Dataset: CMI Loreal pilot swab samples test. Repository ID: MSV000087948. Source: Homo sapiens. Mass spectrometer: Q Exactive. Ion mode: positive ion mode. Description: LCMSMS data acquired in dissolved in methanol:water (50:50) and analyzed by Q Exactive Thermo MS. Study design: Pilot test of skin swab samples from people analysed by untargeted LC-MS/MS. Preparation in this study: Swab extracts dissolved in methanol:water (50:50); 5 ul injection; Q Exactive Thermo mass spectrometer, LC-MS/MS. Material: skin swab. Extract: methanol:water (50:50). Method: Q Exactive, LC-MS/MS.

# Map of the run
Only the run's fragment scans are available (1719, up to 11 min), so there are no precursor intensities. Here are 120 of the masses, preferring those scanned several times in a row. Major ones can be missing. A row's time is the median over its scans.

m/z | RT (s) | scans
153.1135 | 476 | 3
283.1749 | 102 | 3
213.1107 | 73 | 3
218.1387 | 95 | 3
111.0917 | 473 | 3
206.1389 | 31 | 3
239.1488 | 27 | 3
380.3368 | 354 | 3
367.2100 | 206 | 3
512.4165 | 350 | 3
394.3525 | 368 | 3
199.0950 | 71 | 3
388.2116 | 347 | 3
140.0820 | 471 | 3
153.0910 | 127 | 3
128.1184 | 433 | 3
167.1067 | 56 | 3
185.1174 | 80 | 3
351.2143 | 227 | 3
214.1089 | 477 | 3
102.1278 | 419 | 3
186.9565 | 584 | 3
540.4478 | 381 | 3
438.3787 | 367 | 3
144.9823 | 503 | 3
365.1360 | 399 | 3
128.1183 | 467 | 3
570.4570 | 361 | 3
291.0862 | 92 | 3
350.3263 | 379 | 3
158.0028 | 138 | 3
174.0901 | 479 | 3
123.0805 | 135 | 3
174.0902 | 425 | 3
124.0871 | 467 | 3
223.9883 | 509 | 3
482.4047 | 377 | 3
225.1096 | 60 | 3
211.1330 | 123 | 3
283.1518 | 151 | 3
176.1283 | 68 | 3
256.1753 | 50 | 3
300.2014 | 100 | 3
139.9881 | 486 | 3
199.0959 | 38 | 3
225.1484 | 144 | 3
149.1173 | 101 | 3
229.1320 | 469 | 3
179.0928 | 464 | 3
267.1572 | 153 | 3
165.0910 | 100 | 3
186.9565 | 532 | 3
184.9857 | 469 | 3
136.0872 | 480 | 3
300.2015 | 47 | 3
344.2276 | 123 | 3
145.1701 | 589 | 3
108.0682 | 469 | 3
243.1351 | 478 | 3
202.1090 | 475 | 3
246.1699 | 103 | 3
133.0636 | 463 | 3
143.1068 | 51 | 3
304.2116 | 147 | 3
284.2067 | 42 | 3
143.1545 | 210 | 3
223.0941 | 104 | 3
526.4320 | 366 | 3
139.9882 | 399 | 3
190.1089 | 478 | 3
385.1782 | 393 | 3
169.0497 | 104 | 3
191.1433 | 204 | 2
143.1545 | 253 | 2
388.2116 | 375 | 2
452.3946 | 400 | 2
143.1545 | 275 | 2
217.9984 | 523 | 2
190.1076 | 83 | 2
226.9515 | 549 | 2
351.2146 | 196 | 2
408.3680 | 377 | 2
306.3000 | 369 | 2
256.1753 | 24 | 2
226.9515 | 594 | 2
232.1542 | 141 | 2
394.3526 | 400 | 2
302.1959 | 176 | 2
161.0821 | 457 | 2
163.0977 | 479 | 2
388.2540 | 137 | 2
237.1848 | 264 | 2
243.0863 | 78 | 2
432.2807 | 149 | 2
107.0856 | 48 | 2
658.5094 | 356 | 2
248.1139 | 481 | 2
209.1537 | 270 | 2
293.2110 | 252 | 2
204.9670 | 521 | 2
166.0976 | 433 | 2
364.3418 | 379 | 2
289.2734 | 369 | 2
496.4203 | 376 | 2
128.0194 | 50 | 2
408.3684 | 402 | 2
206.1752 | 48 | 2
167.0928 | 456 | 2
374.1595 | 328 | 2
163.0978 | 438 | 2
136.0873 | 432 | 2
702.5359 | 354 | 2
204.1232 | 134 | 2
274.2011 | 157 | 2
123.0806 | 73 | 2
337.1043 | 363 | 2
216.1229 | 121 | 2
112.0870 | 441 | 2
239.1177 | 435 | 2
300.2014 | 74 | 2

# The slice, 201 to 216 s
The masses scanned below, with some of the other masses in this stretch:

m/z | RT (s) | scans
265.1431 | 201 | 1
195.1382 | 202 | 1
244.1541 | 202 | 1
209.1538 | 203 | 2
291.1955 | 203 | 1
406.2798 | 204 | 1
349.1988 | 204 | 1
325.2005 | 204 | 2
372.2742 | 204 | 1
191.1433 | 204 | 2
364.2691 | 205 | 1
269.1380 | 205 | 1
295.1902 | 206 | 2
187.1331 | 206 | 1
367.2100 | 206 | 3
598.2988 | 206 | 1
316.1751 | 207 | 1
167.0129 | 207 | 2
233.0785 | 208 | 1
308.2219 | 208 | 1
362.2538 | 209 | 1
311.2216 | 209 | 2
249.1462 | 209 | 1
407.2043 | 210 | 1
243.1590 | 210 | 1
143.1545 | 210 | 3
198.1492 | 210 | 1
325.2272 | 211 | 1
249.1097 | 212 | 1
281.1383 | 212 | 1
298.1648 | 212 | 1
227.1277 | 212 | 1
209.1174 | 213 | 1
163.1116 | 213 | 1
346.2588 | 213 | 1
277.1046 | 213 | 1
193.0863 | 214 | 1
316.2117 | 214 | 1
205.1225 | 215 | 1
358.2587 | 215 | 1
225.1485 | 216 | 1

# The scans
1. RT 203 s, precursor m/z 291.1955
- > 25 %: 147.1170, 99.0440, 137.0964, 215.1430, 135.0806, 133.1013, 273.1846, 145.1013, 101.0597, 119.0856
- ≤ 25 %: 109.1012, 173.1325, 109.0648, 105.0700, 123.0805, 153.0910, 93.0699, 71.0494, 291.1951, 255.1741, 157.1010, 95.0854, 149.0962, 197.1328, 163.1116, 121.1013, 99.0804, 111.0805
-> The ion is C18H27O3+.

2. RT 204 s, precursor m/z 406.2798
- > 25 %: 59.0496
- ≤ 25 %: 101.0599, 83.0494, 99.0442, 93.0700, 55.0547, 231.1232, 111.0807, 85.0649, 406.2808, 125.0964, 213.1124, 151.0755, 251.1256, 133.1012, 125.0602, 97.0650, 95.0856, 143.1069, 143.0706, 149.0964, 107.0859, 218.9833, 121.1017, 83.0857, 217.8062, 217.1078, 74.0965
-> Likely formula C20H36O7 ([M+NH4]+, ion C20H40NO7+).

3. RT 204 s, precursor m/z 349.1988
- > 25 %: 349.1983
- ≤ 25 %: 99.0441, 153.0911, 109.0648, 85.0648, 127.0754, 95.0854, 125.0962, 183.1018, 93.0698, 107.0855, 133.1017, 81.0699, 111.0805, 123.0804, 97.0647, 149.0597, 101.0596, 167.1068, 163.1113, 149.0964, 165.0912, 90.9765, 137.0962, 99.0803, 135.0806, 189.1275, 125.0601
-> Likely formula C18H30O5 ([M+Na]+, ion C18H30NaO5+). Another ion of the same compound would help confirm this.

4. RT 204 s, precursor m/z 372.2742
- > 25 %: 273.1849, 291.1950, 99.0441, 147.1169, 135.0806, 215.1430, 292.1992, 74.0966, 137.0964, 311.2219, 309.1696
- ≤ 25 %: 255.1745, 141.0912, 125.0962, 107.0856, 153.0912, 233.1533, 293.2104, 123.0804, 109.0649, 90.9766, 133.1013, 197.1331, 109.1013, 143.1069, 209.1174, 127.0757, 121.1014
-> Tentative composition C20H38NO5+.

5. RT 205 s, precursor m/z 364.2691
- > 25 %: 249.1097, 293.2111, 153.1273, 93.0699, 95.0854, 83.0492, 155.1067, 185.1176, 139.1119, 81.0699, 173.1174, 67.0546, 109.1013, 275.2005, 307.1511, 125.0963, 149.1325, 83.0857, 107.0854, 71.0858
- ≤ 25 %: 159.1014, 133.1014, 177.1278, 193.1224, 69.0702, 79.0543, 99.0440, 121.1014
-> Likely formula C18H34O6 ([M+NH4]+, ion C18H38NO6+).

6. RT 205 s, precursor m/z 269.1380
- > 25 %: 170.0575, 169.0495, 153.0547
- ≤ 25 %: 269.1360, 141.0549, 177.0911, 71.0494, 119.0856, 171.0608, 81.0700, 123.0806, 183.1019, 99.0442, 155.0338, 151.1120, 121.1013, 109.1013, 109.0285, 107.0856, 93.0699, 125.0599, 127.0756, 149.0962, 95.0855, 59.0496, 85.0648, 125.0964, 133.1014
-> The ion is C14H21O5+.

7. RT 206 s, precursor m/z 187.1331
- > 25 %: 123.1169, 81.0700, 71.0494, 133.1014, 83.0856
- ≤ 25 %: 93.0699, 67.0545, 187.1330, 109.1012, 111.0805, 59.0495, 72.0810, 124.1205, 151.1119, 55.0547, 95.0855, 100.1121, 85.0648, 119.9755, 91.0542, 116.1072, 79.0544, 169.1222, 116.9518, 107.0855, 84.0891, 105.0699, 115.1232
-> Likely formula C10H18O3 ([M+H]+, ion C10H19O3+).

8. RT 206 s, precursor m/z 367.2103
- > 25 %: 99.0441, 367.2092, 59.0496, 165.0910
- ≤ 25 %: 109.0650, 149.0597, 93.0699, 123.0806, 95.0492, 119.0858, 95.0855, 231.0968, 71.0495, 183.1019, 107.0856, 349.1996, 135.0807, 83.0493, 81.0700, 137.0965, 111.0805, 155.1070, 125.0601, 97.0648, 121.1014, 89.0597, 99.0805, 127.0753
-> Losses from the precursor: H2O to 349.1996. Small ions: 123.0806 C8H11O+, 109.0650 C7H9O+, 99.0441 C5H7O2+, 93.0699 C7H9+, 59.0496 C3H7O+. Tentative formulas, best first: C20H31O6+, score 0.69.

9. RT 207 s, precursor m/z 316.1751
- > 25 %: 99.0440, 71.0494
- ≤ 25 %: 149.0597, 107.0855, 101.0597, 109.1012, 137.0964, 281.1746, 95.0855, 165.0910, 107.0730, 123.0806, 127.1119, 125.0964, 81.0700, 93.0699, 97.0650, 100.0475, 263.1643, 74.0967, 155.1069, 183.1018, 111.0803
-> The ion is C15H26NO6+.

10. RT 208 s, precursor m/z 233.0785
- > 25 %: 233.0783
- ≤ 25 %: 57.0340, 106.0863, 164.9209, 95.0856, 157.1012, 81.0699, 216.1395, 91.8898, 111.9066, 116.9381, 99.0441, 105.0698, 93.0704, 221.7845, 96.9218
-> Tentative composition C11H14NaO4+. The call may need more than this one scan.

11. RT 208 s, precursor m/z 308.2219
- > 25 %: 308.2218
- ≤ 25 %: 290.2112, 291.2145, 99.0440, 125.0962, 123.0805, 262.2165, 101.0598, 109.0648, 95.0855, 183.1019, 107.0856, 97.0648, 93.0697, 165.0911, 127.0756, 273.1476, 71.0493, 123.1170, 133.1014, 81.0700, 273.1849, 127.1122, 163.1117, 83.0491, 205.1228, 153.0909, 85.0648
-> The ion is C18H30NO3+.

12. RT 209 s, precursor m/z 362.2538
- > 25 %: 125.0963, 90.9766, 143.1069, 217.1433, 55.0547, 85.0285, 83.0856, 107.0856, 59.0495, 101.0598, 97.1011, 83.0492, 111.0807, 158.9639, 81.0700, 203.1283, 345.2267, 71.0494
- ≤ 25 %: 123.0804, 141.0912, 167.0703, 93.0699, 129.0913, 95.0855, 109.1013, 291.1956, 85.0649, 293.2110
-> Losses from the precursor: NH3 to 345.2267. Likely formula C18H32O6 ([M+NH4]+, ion C18H36NO6+).

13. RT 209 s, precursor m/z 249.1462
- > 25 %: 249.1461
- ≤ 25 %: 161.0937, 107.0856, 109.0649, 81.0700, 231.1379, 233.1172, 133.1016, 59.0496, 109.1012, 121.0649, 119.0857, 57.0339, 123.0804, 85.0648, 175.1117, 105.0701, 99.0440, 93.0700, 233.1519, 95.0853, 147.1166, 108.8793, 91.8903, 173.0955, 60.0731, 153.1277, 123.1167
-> Tentative composition C13H22NaO3+.
Ranked candidates for C13H22O3 [M+Na]+: Methyl dihydrojasmonate, CCCCCC1C(=O)CCC1CC(=O)OC: 34%; not listed: 66%

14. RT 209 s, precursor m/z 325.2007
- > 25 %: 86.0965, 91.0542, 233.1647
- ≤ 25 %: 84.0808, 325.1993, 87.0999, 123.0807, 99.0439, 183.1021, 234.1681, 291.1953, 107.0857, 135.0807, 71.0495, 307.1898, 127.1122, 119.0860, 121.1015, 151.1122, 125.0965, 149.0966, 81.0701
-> Small ions: 123.0807 C8H11O+, 99.0439 C5H7O2+, 91.0542 C7H7+, 86.0965 C5H12N+, 84.0808 C5H10N+.

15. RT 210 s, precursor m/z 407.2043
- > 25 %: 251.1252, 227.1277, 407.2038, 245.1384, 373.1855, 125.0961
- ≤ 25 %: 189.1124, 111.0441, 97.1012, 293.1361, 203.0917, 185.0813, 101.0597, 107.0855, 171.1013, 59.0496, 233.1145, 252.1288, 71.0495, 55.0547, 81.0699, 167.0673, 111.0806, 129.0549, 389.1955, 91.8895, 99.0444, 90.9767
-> Likely formula C20H32O7 ([M+Na]+, ion C20H32NaO7+). A better scan would help confirm this.

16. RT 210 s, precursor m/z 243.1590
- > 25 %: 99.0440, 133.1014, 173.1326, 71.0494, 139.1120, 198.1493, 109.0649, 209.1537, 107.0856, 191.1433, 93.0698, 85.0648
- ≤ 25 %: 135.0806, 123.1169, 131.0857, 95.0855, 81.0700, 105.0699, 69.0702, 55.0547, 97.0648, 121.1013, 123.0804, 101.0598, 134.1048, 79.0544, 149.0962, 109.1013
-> Likely formula C13H22O4 ([M+H]+, ion C13H23O4+).

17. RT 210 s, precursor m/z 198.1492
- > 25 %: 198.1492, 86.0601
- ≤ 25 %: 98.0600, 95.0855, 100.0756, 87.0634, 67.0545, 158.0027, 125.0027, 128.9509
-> The ion is C11H20NO2+.

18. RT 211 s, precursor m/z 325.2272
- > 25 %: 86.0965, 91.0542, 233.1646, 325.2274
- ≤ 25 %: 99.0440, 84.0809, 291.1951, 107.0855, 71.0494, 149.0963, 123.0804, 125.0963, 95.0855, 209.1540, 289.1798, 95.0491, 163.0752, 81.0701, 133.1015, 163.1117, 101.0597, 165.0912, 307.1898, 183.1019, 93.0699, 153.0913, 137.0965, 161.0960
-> [M]+ of C21H29N2O, probably Denatonium, CC[N+](CC)(CC(=O)Nc1c(C)cccc1C)Cc1ccccc1.
Ranked candidates for C21H29N2O [M]+: Denatonium, CC[N+](CC)(CC(=O)Nc1c(C)cccc1C)Cc1ccccc1: 79%; not listed: 21%

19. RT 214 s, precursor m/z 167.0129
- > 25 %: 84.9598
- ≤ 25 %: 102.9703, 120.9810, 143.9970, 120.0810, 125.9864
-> Reads as inorganic or metal-containing ion.

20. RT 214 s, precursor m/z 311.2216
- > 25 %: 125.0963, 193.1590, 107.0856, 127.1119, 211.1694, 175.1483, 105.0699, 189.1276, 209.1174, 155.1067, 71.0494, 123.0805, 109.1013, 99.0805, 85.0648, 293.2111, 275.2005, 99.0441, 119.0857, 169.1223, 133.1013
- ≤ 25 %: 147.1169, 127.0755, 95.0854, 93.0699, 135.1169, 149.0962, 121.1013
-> The ion is C18H31O4+.

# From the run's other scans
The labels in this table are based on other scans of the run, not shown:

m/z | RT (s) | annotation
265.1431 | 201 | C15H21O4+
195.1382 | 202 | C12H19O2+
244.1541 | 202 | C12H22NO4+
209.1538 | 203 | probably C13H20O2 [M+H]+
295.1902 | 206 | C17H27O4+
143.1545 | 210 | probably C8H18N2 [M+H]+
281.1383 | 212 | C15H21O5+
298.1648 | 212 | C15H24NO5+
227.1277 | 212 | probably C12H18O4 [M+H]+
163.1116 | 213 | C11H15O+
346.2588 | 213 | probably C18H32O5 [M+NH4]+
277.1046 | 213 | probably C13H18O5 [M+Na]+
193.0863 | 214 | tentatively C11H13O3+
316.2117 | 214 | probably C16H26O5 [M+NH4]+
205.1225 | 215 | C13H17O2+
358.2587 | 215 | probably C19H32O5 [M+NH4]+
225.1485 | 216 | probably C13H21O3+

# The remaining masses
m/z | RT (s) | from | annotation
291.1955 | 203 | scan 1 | C18H27O3+
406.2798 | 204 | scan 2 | probably C20H36O7 [M+NH4]+
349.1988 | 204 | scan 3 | probably C18H30O5 [M+Na]+
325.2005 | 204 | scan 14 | unknown
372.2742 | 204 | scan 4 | tentatively C20H38NO5+
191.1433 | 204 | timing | probably [M+H-H2O]+ of the molecule that gives 209.1538 (C13H20O2)
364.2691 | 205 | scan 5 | probably C18H34O6 [M+NH4]+
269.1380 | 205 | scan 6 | C14H21O5+
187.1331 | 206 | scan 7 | probably C10H18O3 [M+H]+
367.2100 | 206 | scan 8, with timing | probably [M+Na]+ of the molecule that gives 362.2538 (C18H32O6)
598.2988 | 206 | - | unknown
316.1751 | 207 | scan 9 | C15H26NO6+
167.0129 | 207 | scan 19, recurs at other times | probably an inorganic or metal-containing ion (perhaps background, or a peak's tail)
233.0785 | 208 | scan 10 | tentatively C11H14NaO4+
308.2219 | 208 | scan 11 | C18H30NO3+
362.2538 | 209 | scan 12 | probably C18H32O6 [M+NH4]+
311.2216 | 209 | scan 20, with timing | probably [M+H-H2O]+ of the molecule that gives 346.2588 (C18H32O5)
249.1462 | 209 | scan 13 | tentatively C13H22NaO3+
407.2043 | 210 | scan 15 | probably C20H32O7 [M+Na]+
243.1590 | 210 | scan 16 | probably C13H22O4 [M+H]+
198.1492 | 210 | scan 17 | C11H20NO2+
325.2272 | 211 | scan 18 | likely Denatonium, C21H29N2O [M]+, usually a lab contaminant
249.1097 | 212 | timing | probably [M+Na]+ of the molecule that gives 227.1277 (C12H18O4)
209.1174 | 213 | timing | probably [M+H-H2O]+ of the molecule that gives 227.1277 (C12H18O4)

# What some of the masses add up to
- At 203 s, 2 masses probably come from one molecule, C13H20O2: 209.1538 [M+H]+ and 191.1433 [M+H-H2O]+.
- At 209 s, 2 masses probably come from one molecule, C18H32O6: 362.2538 [M+NH4]+ and 367.2100 [M+Na]+.
- At 212 s, 3 masses probably come from one molecule, C12H18O4: 227.1277 [M+H]+, 249.1097 [M+Na]+ and 209.1174 [M+H-H2O]+.
- At 213 s, 2 masses probably come from one molecule, C18H32O5: 346.2588 [M+NH4]+ and 311.2216 [M+H-H2O]+.